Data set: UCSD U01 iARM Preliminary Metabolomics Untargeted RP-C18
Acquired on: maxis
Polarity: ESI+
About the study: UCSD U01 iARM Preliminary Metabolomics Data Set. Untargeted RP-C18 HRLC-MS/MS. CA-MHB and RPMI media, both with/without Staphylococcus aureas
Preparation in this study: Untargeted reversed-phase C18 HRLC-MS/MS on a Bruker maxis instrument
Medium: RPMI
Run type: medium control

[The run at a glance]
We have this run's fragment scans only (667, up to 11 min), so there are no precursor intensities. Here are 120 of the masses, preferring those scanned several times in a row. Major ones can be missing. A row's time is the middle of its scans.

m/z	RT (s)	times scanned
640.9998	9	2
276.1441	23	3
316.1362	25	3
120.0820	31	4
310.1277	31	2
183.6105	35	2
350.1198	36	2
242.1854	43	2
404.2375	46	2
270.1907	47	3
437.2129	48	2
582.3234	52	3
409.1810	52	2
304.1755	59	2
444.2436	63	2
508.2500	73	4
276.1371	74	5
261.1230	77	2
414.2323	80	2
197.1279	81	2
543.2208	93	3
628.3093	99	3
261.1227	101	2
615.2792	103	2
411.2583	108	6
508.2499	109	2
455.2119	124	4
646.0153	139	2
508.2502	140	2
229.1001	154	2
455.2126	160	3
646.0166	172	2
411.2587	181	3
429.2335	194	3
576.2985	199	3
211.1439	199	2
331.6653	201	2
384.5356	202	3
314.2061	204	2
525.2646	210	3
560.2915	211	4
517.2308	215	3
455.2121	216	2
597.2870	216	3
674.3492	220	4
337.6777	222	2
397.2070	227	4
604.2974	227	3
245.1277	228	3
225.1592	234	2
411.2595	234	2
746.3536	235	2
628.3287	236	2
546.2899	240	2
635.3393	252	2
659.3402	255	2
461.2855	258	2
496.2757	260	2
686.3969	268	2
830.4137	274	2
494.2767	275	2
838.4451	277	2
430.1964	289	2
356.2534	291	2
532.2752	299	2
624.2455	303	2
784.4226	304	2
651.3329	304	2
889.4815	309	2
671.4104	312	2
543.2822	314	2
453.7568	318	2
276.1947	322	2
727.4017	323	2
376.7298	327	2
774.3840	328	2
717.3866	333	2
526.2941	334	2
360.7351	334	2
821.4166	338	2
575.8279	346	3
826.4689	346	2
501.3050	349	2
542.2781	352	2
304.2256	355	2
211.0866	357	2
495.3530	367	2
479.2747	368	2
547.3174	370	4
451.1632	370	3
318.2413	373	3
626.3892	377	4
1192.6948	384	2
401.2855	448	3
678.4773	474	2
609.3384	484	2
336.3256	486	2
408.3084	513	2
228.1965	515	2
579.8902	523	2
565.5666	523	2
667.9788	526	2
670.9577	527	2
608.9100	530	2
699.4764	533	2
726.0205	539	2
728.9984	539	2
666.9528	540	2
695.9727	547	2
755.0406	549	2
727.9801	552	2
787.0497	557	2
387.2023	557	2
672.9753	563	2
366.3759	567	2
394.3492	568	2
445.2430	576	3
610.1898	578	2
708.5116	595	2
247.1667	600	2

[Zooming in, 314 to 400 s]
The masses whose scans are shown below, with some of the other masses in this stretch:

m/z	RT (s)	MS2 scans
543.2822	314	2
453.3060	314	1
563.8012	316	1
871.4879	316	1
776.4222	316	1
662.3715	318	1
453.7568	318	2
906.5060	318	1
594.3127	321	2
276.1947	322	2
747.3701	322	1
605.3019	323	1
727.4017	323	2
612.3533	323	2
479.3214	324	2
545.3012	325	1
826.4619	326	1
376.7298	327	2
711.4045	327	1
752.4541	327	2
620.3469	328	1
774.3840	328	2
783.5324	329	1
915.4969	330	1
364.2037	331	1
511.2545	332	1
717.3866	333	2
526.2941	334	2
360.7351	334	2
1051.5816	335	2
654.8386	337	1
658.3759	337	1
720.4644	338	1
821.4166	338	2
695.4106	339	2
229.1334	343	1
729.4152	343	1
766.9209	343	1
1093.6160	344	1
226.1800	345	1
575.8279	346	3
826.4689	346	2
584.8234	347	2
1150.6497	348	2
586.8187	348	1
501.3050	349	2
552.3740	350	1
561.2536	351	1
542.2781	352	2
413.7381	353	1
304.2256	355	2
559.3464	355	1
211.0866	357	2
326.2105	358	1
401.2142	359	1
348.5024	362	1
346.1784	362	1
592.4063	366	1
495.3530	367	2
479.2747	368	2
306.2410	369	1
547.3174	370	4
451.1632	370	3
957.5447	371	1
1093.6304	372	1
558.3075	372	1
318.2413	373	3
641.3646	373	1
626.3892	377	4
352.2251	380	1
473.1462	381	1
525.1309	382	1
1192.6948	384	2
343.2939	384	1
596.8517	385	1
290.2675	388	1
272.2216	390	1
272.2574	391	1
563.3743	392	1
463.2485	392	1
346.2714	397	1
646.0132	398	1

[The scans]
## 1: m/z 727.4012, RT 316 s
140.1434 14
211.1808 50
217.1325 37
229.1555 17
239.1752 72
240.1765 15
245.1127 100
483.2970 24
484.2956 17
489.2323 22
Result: Tentative composition C37H55N6O9+. Estimated probability 0.64.
Annotated peaks: m/z 239.1752 C13H23N2O2+; m/z 229.1555 C11H21N2O3+; m/z 211.1808 C12H23N2O+; m/z 140.1434 C9H18N+

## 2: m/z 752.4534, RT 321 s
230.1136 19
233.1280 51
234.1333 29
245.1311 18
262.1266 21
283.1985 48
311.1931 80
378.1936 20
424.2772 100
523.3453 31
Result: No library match. Formula: undetermined.

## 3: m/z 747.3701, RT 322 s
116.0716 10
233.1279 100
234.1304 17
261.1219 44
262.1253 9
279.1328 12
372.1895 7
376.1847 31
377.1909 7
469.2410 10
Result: Ion C39H51N6O9+, likely [M+H]+ of C39H50N6O9; structure open. Estimated probability 0.96. Class: Polypeptides.
Annotated peaks: m/z 116.0716 C5H10NO2+

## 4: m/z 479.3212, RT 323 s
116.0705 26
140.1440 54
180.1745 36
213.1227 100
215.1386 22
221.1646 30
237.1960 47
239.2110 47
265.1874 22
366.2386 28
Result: Ion C25H43N4O5+, likely [M+H]+ of C25H42N4O5; structure open. Estimated probability 0.80.
Annotated peaks: m/z 366.2386 C19H32N3O4+; m/z 265.1874 C10H25N4O4+; m/z 239.2110 C14H27N2O+; m/z 237.1960 C14H25N2O+; m/z 221.1646 C13H21N2O+; m/z 215.1386 C10H19N2O3+; m/z 213.1227 C10H17N2O3+; m/z 180.1745 C12H22N+; m/z 140.1440 C9H18N+; m/z 116.0705 C5H10NO2+

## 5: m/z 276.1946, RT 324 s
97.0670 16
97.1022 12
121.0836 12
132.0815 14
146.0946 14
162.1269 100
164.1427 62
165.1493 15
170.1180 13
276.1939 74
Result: Tentative composition C17H26NO2+. Estimated probability 0.69.
Annotated peaks: m/z 276.1939 C17H26NO2+ precursor; m/z 170.1180 C9H16NO2+; m/z 164.1427 C11H18N+; m/z 162.1269 C11H16N+; m/z 132.0815 C9H10N+; m/z 97.1022 C7H13+; m/z 97.0670 C6H9O+

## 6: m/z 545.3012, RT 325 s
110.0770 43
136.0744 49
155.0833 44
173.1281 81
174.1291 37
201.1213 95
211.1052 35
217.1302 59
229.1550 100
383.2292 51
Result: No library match. Formula: undetermined.

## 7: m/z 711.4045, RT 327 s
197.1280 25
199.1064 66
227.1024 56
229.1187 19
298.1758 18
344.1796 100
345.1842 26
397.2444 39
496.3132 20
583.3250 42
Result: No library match. Formula: undetermined.

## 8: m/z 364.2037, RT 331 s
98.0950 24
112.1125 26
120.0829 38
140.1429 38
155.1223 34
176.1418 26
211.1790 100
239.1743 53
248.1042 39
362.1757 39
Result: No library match. Formula: undetermined. Low-mass fragments fit 140.1429 C9H18N+, 112.1125 C7H14N+, 98.0950 C6H12N+.

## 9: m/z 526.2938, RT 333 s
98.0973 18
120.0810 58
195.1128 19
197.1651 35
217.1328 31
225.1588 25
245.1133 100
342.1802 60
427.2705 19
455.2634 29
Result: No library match. Formula: undetermined. Low-mass fragments fit 98.0973 C6H12N+.

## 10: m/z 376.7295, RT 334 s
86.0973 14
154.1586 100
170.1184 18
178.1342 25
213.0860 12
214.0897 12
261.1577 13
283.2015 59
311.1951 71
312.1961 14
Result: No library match. Formula: undetermined. Low-mass fragments fit 154.1586 C10H20N+, 86.0973 C5H12N+.

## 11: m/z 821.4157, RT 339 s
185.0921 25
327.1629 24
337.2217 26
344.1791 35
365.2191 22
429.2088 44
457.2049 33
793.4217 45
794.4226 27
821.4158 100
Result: Ion C41H57N8O10+, likely [M+H]+ of C41H56N8O10; structure open. A better scan would help confirm this. Estimated probability 0.75.
Annotated peaks: m/z 821.4158 C41H57N8O10+ precursor; m/z 793.4217 C40H57N8O9+ (CO lost)

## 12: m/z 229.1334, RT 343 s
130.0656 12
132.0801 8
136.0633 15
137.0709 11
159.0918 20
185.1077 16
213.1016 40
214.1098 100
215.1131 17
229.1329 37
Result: [M+H]+ of C14H16N2O, probably Aureusimine B, CC(C)c1ncc(Cc2ccccc2)[nH]c1=O. Estimated probability 0.71.
Annotated peaks: m/z 229.1329 C14H17N2O+ precursor; m/z 213.1016 C13H13N2O+ (CH4 lost); m/z 185.1077 C12H13N2+ (C2H4O lost); m/z 159.0918 C10H11N2+ (C4H6O lost); m/z 137.0709 C7H9N2O+ (piece *c1cnc(C(C)C)c(=O)[nH]1); m/z 132.0801 C9H10N+ (C5H7NO lost); m/z 130.0656 C9H8N+ (C5H9NO lost)
Possible structures for C14H16N2O [M+H]+ (probability): Aureusimine B, CC(C)c1ncc(Cc2ccccc2)[nH]c1=O: 71%; something else: 29%

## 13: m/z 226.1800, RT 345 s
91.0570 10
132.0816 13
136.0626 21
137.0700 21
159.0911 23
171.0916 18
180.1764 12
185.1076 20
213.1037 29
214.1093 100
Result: Tentative composition C13H24NO2+. Much of the strong signal is not assigned to this ion.

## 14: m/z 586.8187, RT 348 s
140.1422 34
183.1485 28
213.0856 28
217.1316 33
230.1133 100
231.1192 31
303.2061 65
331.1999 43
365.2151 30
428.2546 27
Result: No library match. Formula: undetermined. Low-mass fragments fit 140.1422 C9H18N+.

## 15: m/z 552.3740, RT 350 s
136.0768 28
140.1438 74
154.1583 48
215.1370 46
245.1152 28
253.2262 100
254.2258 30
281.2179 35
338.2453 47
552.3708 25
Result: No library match. Formula: undetermined. Low-mass fragments fit 154.1583 C10H20N+, 140.1438 C9H18N+.

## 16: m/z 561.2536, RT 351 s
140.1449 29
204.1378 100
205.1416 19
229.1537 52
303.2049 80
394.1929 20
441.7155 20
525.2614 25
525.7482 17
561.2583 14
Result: Formula only (level 4): C33H34F2N2O4, [M+H]+.
Annotated peaks: m/z 561.2583 C33H35F2N2O4+ precursor; m/z 303.2049 C18H27N2O2+; m/z 140.1449 C9H18N+

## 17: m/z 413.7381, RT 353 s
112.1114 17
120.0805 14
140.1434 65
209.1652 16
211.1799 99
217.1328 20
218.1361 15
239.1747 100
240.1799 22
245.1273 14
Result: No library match. Formula: undetermined. Low-mass fragments fit 140.1434 C9H18N+, 112.1114 C7H14N+.

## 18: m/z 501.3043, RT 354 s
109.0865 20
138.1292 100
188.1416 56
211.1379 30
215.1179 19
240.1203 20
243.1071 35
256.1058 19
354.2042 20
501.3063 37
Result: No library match. Formula: undetermined. Low-mass fragments fit 138.1292 C9H16N+.

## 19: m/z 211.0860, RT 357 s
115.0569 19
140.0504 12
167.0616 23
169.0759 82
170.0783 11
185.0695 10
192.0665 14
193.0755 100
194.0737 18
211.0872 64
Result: [M+H]+ of C13H10N2O, probably 1-acetyl beta carboline, CC(=O)c1nccc2c1[nH]c1ccccc12. Estimated probability 0.88. Class: Harmala alkaloids.
Annotated peaks: m/z 211.0872 C13H11N2O+ precursor; m/z 193.0755 C13H9N2+ (H2O lost); m/z 185.0695 C11H9N2O+ (C2H2 lost); m/z 169.0759 C11H9N2+ (C2H2O lost); m/z 167.0616 C11H7N2+ (C2H4O lost); m/z 140.0504 C10H6N+ (C3H5NO lost)
Possible structures for C13H10N2O [M+H]+ (probability): 1-acetyl beta carboline, CC(=O)c1nccc2c1[nH]c1ccccc12: 88%; something else: 12%

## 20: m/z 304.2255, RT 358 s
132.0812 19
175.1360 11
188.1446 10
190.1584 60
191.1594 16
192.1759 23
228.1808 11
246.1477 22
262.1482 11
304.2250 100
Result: Tentative composition C19H30NO2+. Estimated probability 0.69.
Annotated peaks: m/z 304.2250 C19H30NO2+ precursor; m/z 246.1477 C15H20NO2+ (C4H10 lost); m/z 192.1759 C13H22N+; m/z 190.1584 C13H20N+; m/z 188.1446 C13H18N+; m/z 132.0812 C9H10N+

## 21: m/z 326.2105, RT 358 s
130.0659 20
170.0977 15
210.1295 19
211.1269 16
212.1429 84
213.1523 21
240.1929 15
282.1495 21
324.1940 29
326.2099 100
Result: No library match. Ranked ion formulas (unconfirmed): C21H28NO2+, score 0.53. If right, neutral C21H27NO2, [M+H]+. If C21H28NO2+: peaks explained: 282.1495 C18H20NO2+, 212.1429 C15H18N+, 210.1295 C15H16N+, 170.0977 C12H12N+, 130.0659 C9H8N+.

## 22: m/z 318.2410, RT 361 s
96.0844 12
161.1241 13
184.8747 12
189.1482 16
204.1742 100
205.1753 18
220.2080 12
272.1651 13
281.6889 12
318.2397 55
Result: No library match. Ranked ion formulas (unconfirmed): C20H32NO2+, score 0.32.

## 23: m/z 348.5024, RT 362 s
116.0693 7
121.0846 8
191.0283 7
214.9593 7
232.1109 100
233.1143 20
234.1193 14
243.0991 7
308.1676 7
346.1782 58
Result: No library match. Formula: undetermined. Low-mass fragments fit 121.0846 C5H13O3+, 116.0693 C5H10NO2+.

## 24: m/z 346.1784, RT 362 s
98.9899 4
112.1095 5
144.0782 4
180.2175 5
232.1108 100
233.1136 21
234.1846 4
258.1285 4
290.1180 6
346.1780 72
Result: Tentative composition C23H24NO2+. A better scan would help confirm this. Estimated probability 0.74.
Annotated peaks: m/z 346.1780 C23H24NO2+ precursor; m/z 290.1180 C19H16NO2+ (C4H8 lost); m/z 232.1108 C17H14N+

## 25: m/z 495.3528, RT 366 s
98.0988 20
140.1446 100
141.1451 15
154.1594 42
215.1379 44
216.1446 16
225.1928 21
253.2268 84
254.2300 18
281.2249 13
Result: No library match. Formula: undetermined. Low-mass fragments fit 154.1594 C10H20N+, 140.1446 C9H18N+.

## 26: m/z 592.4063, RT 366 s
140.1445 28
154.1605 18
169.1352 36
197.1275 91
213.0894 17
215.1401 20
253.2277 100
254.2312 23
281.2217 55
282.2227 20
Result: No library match. Formula: undetermined. Low-mass fragments fit 154.1605 C10H20N+, 140.1445 C9H18N+.

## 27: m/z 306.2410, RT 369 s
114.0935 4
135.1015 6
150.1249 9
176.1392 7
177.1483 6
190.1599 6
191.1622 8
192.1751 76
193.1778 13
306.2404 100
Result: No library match. Ranked ion formulas (unconfirmed): C19H32NO2+, score 0.26. Low-mass fragments fit 135.1015 C6H15O3+, 114.0935 C6H12NO+.

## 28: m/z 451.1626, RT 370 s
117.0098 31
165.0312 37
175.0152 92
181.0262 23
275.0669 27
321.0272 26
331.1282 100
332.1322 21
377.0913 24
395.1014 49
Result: Tentative composition C19H33O8P2+. Estimated probability 0.61.
Annotated peaks: m/z 395.1014 C15H25O8P2+ (C4H8 lost); m/z 377.0913 C15H23O7P2+ (C4H10O lost); m/z 321.0272 C11H15O7P2+; m/z 181.0262 C5H10O5P+; m/z 175.0152 C6H8O4P+; m/z 165.0312 C5H10O4P+

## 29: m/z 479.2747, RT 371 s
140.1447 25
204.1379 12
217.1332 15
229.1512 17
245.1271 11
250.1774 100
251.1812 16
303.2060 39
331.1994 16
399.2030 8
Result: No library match. Ranked ion formulas (unconfirmed): C25H39N2O7+, score 0.10. Low-mass fragments fit 140.1447 C9H18N+.

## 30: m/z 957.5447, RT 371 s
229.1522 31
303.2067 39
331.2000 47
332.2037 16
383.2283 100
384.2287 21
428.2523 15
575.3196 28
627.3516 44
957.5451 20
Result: Ion C51H73N8O10+, likely [M+H]+ of C51H72N8O10; structure open. Estimated probability 0.80.

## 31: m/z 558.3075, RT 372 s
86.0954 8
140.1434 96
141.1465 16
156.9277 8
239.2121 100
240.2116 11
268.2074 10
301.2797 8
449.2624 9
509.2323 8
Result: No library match. Formula: undetermined. Low-mass fragments fit 140.1434 C9H18N+, 86.0954 C5H12N+.

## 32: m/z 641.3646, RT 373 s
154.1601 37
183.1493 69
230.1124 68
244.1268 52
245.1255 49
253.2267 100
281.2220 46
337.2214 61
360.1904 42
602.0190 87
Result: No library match. Formula: undetermined. Low-mass fragments fit 154.1601 C10H20N+.

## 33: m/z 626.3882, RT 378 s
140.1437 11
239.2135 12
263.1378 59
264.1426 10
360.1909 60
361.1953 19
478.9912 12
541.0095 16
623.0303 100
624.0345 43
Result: Tentative composition C34H52N5O6+. Much of the strong signal is not assigned to this ion.

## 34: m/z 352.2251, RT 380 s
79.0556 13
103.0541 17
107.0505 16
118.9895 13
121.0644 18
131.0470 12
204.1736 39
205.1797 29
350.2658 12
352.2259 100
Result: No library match. Formula: undetermined. Low-mass fragments fit 79.0556 C6H7+.

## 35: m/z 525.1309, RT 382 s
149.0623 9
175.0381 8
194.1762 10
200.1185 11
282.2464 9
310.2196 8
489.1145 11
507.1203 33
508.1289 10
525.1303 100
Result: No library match. Formula: undetermined. Precursor loses H2O to 507.1203, 2 H2O to 489.1145.

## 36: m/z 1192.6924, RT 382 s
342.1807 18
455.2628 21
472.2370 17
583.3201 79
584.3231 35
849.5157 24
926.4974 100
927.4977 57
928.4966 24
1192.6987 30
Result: Tentative composition C60H94N11O14+. Estimated probability 0.59.

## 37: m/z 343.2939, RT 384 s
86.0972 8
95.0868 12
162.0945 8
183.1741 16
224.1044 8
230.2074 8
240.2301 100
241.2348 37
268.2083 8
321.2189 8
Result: Tentative composition C19H39N2O3+.

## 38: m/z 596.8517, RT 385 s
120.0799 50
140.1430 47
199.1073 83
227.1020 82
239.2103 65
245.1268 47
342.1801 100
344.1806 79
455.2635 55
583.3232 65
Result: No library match. Formula: undetermined. Low-mass fragments fit 140.1430 C9H18N+.

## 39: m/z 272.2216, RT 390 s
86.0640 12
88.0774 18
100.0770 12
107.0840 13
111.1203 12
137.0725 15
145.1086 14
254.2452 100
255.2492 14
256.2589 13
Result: Tentative composition C15H30NO3+. Much of the strong signal is not assigned to this ion.

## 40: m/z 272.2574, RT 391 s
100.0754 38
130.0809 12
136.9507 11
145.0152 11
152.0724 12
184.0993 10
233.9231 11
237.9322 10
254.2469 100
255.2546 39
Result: Tentative composition C16H34NO2+. Estimated probability 0.84.
Annotated peaks: m/z 254.2469 C16H32NO+ (H2O lost); m/z 100.0754 C5H10NO+

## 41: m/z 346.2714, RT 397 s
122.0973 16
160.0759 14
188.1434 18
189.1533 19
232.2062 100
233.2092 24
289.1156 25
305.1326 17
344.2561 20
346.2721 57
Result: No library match. Ranked ion formulas (unconfirmed): C22H36NO2+, score 0.16. Low-mass fragments fit 122.0973 C8H12N+.

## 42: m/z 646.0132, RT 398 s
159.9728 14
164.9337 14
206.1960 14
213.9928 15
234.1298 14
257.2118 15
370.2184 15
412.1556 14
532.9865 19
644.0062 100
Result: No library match. Formula: undetermined.

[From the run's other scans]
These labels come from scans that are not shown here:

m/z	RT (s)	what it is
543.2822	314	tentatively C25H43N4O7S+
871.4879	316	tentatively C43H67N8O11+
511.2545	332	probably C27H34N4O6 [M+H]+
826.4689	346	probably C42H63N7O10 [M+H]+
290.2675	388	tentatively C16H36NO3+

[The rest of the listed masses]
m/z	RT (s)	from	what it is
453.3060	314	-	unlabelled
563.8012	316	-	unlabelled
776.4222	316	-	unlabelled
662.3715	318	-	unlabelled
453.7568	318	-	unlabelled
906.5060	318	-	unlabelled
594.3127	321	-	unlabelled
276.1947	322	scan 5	tentatively C17H26NO2+
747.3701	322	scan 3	probably C39H50N6O9 [M+H]+
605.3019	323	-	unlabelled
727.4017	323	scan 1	tentatively C37H55N6O9+
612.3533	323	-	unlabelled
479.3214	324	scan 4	probably C25H42N4O5 [M+H]+
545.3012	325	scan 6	unlabelled
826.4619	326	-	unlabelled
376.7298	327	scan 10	unlabelled
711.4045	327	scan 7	unlabelled
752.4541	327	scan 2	unlabelled
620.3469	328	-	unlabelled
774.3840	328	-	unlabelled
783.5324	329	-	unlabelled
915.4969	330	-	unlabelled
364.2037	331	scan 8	unlabelled
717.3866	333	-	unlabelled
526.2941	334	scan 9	unlabelled
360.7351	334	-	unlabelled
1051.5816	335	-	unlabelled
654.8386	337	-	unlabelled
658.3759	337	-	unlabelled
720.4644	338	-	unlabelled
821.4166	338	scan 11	probably C41H56N8O10 [M+H]+
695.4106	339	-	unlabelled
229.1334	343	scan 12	likely Aureusimine B, C14H16N2O [M+H]+
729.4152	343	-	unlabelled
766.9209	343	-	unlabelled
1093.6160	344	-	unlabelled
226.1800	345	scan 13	tentatively C13H24NO2+ (the spectrum may be mixed)
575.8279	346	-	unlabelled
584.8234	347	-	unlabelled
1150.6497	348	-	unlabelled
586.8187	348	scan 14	unlabelled
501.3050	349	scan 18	unlabelled
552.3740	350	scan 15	unlabelled
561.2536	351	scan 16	probably C33H34F2N2O4 [M+H]+
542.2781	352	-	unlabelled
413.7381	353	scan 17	unlabelled
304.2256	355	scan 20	tentatively C19H30NO2+
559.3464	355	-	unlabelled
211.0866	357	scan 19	likely 1-acetyl beta carboline, C13H10N2O [M+H]+
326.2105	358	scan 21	unlabelled
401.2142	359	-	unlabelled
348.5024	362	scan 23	unlabelled
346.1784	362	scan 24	tentatively C23H24NO2+
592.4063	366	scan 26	unlabelled
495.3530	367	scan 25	unlabelled
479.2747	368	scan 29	unlabelled
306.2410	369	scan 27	unlabelled
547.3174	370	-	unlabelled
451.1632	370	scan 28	tentatively C19H33O8P2+
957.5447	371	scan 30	probably C51H72N8O10 [M+H]+
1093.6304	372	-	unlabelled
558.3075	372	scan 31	unlabelled
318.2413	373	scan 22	unlabelled
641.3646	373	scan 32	unlabelled
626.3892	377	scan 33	tentatively C34H52N5O6+ (the spectrum may be mixed)
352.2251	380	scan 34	unlabelled
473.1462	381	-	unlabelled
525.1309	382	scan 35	unlabelled
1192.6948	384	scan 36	tentatively C60H94N11O14+
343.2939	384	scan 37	tentatively C19H39N2O3+
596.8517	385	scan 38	unlabelled
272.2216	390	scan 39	tentatively C15H30NO3+ (the spectrum may be mixed)
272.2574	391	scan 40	tentatively C16H34NO2+
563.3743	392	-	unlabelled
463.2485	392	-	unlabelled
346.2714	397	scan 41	unlabelled
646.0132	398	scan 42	unlabelled